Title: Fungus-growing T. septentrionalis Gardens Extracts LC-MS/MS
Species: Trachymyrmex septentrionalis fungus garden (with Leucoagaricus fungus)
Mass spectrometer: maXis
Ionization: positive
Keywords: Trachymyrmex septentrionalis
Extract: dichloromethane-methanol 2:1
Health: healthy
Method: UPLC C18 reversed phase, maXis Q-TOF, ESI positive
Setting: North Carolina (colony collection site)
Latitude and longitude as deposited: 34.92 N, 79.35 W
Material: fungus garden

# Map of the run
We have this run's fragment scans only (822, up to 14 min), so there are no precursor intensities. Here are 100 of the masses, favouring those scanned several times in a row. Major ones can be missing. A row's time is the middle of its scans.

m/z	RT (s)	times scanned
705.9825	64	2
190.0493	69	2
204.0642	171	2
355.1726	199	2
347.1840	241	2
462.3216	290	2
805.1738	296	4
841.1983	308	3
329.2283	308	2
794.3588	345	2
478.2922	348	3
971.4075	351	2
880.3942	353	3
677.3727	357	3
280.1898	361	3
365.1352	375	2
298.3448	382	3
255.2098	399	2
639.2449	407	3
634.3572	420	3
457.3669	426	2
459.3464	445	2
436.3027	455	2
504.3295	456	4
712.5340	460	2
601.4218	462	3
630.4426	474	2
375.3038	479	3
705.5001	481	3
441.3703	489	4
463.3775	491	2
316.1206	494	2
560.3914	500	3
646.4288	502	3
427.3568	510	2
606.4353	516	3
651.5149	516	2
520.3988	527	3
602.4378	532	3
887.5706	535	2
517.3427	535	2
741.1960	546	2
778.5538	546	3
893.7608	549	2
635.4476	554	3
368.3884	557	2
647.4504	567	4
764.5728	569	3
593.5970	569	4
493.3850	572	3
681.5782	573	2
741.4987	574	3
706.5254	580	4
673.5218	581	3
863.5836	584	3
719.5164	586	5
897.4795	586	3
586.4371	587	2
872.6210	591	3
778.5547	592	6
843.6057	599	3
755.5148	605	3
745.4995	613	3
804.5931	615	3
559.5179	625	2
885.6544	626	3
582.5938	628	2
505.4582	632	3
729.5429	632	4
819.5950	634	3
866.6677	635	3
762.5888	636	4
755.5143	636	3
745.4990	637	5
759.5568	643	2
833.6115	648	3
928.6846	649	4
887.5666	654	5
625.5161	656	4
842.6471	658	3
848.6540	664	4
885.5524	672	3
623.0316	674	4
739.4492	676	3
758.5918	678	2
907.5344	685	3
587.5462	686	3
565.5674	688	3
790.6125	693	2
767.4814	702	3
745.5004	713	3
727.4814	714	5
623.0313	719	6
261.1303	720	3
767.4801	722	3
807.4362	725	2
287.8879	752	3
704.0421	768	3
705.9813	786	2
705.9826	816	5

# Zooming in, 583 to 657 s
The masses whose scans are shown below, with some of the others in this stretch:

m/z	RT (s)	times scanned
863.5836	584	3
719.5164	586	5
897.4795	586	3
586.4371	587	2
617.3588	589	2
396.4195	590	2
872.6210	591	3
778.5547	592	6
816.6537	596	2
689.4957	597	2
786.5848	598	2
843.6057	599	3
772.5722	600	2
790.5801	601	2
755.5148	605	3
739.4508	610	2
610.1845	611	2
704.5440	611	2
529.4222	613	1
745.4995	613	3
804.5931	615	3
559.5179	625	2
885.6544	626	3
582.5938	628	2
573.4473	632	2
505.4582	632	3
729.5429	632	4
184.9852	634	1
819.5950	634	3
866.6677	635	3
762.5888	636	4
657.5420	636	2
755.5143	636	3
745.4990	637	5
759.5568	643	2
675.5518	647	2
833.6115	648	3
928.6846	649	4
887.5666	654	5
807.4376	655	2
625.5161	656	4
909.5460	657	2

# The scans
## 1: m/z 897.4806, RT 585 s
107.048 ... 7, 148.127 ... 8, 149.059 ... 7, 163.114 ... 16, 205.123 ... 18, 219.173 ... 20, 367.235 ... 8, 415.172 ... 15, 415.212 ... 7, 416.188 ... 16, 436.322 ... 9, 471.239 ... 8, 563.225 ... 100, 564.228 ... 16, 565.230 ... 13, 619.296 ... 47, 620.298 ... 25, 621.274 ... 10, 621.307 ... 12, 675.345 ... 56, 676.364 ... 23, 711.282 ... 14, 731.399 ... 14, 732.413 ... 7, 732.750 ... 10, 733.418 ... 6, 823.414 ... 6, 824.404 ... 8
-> Ion formula probably C53H69O12+. Confidence 0.57.
Candidates for C53H68O12 [M+H]+, with the chance of each:
- CC(C)(C)c1cc(CCC(=O)OCC(COC(=O)CCc2ccc(O)cc2)(COC(=O)CCc2ccc(O)cc2)COC(=O)CCc2cc(C(C)(C)C)c(O)c(C(C)(C)C)c2)ccc1O (in silico) 14%
- other 86%
Peaks:
- m/z 107.048 C7H7O+
- m/z 149.059 C9H9O2+
- m/z 205.123 C13H17O2+
- m/z 219.173 C15H23O+
- m/z 367.235 C17H35O8+
- m/z 415.172 C30H23O2+
- m/z 415.212 C24H31O6+
- m/z 471.239 C27H35O7+
- m/z 563.225 C32H35O9+
- m/z 565.230 C28H37O12+
- m/z 620.298 C36H44O9+•
- m/z 621.274 C35H41O10+
- m/z 621.307 C36H45O9+
- m/z 676.364 C40H52O9+•
- m/z 711.282 C41H43O11+
- m/z 733.418 C40H61O12+

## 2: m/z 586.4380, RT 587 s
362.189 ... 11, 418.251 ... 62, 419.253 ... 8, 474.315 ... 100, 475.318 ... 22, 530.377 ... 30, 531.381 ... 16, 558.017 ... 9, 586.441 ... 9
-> Ion C36H61NO3P+, likely [M+H]+ of C36H60NO3P; structure open. Confidence 0.80. Likely class: Benzene and substituted derivatives.
Candidates for C36H60NO3P [M+H]+, with the chance of each:
- CCCCN(CCCC)P(=O)(Oc1ccc(C(C)(C)C)cc1C(C)(C)C)Oc1ccc(C(C)(C)C)cc1C(C)(C)C (in silico) 11%
- CC(C)(C)c1cc(C(C)(C)C)c(OP(N)(=O)Oc2c(C(C)(C)C)cc(C(C)(C)C)cc2C(C)(C)C)c(C(C)(C)C)c1 (in silico) 3%
- other 86%
Peaks:
- m/z 362.189 C20H29NO3P+
- m/z 418.251 C24H37NO3P+
- m/z 474.315 C28H45NO3P+
- m/z 530.377 C32H53NO3P+ (C4H8 lost)
- m/z 531.381 C32H54NO3P+•
- m/z 586.441 C36H61NO3P+ (precursor)

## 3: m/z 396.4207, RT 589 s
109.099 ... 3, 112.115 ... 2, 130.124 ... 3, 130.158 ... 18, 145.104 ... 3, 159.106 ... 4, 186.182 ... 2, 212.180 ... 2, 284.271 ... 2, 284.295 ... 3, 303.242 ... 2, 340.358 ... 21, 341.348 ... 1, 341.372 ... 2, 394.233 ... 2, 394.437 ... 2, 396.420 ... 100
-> Ion formula probably C26H54NO+. This scan alone may not settle the call.

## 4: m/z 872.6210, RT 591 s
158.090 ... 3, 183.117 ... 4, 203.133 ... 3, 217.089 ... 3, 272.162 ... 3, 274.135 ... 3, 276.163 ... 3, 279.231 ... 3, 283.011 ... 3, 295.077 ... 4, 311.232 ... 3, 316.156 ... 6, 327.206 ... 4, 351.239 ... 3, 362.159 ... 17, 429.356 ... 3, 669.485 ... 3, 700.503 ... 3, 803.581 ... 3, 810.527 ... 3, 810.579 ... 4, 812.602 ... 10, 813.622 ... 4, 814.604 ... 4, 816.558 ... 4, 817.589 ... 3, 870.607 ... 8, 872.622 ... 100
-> Neutral losses: C4H8 to 816.558, C2H4O2 to 812.602.

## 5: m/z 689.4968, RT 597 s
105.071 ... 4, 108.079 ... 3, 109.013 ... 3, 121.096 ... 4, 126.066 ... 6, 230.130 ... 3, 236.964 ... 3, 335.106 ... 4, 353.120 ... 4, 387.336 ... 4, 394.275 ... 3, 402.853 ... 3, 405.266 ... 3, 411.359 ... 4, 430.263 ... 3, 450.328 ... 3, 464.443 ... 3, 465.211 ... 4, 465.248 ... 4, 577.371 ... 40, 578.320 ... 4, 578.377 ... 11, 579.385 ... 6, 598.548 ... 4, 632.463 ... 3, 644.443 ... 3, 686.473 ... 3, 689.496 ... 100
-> Small ions: 121.096 C4H13N2O2+, 105.071 C8H9+.

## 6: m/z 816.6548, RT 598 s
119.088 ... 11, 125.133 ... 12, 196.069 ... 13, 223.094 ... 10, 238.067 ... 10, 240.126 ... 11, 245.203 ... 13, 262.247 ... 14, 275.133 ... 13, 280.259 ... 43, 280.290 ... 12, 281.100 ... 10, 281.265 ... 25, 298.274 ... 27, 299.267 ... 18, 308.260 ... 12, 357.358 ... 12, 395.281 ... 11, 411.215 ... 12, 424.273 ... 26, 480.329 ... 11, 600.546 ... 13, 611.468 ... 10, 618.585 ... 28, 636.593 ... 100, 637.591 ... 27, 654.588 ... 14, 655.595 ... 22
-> Likely the lipid HexCer 40:1;O4 (C46H89NO10, [M+H]+). Confidence 0.75.
Peaks:
- m/z 125.133 C9H17+
- m/z 275.133 C19H17NO+•
- m/z 281.100 C14H17O6+
- m/z 298.274 C18H36NO2+
- m/z 308.260 C19H34NO2+
- m/z 395.281 C23H39O5+
- m/z 424.273 C23H38NO6+
- m/z 618.585 C40H76NO3+
- m/z 636.593 C40H78NO4+
- m/z 637.591 C44H77O2+
- m/z 655.595 C43H77NO3+•

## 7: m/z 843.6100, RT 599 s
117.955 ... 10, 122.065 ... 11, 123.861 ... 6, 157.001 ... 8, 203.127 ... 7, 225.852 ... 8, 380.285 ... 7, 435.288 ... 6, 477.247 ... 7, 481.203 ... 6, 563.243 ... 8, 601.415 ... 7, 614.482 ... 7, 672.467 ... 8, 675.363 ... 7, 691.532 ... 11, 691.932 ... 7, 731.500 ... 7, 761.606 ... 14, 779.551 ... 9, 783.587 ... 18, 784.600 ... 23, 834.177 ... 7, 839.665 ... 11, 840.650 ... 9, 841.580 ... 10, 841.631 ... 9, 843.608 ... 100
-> Neutral losses: C2H4O2 to 783.587.

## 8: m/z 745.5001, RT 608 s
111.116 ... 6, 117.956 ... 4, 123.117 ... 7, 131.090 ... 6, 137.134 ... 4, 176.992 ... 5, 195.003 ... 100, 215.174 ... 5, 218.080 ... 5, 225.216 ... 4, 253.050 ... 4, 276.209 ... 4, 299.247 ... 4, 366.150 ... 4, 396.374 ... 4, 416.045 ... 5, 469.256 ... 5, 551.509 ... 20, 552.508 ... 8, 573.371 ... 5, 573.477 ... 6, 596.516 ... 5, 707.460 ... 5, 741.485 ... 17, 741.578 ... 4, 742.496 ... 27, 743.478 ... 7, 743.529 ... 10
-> Ion formula probably C38H75NaO10P+.
Peaks:
- m/z 111.116 C8H15+
- m/z 123.117 C9H15+
- m/z 176.992 C3H7NaO5P+
- m/z 195.003 C3H9NaO6P+

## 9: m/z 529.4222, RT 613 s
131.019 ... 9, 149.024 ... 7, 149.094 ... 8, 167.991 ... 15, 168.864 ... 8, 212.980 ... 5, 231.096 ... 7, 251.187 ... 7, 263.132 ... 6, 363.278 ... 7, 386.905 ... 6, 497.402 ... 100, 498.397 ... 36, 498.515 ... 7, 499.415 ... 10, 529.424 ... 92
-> Ion formula probably C32H58NaO4+. Some main peaks are unassigned, so the spectrum may be mixed.

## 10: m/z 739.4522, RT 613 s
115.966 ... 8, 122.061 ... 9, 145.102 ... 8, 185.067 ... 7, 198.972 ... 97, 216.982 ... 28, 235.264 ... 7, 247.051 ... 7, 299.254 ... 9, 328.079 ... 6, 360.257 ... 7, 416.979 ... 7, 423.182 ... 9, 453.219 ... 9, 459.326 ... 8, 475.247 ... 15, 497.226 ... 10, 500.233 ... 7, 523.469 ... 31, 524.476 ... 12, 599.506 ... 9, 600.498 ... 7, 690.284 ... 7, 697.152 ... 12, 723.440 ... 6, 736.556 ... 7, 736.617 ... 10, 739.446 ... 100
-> Small ions: 145.102 C11H13+, 122.061 C7H8NO+.

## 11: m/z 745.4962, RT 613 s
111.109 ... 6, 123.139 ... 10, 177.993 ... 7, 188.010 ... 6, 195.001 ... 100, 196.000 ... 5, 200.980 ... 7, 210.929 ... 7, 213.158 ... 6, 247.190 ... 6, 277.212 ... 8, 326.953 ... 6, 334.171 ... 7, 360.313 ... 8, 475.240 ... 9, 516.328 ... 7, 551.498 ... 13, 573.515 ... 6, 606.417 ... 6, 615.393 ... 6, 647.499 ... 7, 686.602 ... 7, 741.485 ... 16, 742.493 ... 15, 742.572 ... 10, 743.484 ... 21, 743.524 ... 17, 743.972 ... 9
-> Ion formula probably C38H75NaO10P+.

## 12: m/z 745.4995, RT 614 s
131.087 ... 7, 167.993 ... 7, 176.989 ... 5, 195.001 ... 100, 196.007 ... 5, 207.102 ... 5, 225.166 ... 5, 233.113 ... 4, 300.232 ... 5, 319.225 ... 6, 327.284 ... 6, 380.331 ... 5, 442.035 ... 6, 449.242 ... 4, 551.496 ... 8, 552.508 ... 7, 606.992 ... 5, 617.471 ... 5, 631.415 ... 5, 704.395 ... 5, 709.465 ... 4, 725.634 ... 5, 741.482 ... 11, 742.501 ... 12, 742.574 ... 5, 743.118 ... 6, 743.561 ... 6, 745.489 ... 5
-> Ion C38H75NaO10P+, likely [M+Na]+ of C38H75O10P; structure open. Confidence 0.79. Likely class: Glycerophospholipids.
Peaks:
- m/z 131.087 C10H11+
- m/z 207.102 C12H15O3+

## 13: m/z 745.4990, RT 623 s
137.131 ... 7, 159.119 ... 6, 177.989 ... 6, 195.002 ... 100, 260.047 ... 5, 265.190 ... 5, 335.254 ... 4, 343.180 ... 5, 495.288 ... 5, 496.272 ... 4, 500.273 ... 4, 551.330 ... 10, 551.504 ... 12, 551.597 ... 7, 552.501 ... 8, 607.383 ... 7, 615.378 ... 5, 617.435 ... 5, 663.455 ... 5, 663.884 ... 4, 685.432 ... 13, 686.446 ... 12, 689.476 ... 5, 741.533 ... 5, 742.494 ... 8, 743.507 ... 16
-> Ion C38H75NaO10P+, likely [M+Na]+ of C38H75O10P; structure open. Confidence 0.82.
Peaks:
- m/z 195.002 C3H9NaO6P+
- m/z 335.254 C19H36NaO3+
- m/z 551.330 C25H53NaO9P+

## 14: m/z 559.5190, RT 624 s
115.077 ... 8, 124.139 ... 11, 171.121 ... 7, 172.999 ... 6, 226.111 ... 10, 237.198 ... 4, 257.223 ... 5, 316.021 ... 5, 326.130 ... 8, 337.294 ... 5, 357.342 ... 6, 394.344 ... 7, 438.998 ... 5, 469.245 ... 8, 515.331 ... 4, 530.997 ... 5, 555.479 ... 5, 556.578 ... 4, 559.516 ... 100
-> Ion formula probably C34H68N2NaO2+. Another ion of the same compound would help confirm this.

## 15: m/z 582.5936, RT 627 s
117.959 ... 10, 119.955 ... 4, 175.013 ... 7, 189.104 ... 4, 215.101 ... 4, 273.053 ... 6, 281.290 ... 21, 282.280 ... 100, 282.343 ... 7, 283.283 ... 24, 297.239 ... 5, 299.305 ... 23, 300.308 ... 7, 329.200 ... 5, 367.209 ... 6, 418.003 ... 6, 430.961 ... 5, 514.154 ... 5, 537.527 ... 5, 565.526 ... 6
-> Ion formula probably C36H76N3O2+. This scan alone may not settle the call. Confidence 0.69.
Candidates for C36H72N2O2 [M+NH4]+, with the chance of each:
- N-[2-(hexadecanoylamino)ethyl]octadecanamide, CCCCCCCCCCCCCCCCCC(=O)NCCNC(=O)CCCCCCCCCCCCCCC 30%
- other 70%
Peaks:
- m/z 282.280 C18H36NO+
- m/z 299.305 C18H39N2O+

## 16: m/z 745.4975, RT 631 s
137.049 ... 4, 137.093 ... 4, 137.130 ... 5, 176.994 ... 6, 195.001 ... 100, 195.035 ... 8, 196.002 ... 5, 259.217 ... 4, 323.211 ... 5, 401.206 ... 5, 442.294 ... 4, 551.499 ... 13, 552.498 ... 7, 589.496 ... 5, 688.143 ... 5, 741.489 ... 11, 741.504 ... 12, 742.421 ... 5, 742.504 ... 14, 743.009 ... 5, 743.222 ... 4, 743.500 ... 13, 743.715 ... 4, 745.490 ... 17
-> The ion is C38H75NaO10P+.

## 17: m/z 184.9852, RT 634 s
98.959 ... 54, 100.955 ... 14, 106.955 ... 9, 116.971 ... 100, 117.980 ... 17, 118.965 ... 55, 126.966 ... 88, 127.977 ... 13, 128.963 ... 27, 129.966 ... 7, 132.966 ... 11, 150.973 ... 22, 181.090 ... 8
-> Likely inorganic or metal-containing ion. Confidence 0.80.

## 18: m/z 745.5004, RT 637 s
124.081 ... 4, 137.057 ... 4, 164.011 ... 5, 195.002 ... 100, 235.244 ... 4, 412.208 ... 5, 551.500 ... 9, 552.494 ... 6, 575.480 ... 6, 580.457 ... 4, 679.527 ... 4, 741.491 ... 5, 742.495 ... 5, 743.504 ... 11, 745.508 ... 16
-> Ion formula probably C38H75NaO10P+.
Peaks:
- m/z 137.057 C6H10NaO2+
- m/z 195.002 C3H9NaO6P+
- m/z 575.480 C33H68O5P+
- m/z 745.508 C38H75NaO10P+ (precursor)

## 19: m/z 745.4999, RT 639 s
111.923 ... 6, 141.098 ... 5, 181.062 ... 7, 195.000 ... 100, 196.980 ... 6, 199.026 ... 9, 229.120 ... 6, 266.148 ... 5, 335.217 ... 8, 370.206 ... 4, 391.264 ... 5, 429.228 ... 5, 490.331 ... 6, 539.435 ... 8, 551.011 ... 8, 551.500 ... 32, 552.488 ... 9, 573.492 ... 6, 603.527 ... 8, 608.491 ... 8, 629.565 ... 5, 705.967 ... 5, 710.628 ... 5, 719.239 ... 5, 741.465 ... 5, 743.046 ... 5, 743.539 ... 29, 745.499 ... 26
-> Ion C38H75NaO10P+, likely [M+Na]+ of C38H75O10P; structure open. Confidence 0.80. Likely class: Glycerophospholipids.
Peaks:
- m/z 335.217 C18H32NaO4+
- m/z 429.228 C18H38O9P+
- m/z 573.492 C37H65O4+
- m/z 745.499 C38H75NaO10P+ (precursor)

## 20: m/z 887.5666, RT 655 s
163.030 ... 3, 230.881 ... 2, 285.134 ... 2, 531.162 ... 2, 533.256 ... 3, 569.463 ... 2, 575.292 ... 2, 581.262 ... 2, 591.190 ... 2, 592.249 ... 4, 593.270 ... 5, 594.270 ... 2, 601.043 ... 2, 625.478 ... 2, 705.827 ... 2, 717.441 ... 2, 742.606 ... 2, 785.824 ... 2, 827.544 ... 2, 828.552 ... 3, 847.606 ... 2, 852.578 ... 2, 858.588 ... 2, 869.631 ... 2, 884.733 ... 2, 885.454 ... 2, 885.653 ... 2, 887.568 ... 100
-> Neutral losses: C2H4O2 to 827.544.

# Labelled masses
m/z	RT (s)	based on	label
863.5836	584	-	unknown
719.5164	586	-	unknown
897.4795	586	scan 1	tentatively C53H69O12+
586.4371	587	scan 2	probably C36H60NO3P [M+H]+
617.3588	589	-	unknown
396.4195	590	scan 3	tentatively C26H54NO+
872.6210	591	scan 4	unknown
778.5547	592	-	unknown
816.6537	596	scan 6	likely HexCer 40:1;O4, C46H89NO10 [M+H]+
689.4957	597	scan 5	unknown
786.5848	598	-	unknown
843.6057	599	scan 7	unknown
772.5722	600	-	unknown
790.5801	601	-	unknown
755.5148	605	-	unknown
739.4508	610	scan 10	unknown
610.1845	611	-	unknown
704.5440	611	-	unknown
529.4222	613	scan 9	tentatively C32H58NaO4+ (the spectrum may be mixed)
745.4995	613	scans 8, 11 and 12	probably C38H75O10P [M+Na]+
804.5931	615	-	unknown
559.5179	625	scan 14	tentatively C34H68N2NaO2+
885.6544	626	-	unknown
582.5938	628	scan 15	tentatively C36H76N3O2+
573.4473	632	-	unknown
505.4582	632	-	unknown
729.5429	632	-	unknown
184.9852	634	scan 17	probably an inorganic or metal-containing ion
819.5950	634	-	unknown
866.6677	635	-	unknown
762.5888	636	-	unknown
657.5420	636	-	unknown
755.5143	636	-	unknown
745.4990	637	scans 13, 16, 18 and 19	probably C38H75O10P [M+Na]+
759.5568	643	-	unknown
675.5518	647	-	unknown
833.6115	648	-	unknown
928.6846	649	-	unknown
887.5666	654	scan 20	unknown
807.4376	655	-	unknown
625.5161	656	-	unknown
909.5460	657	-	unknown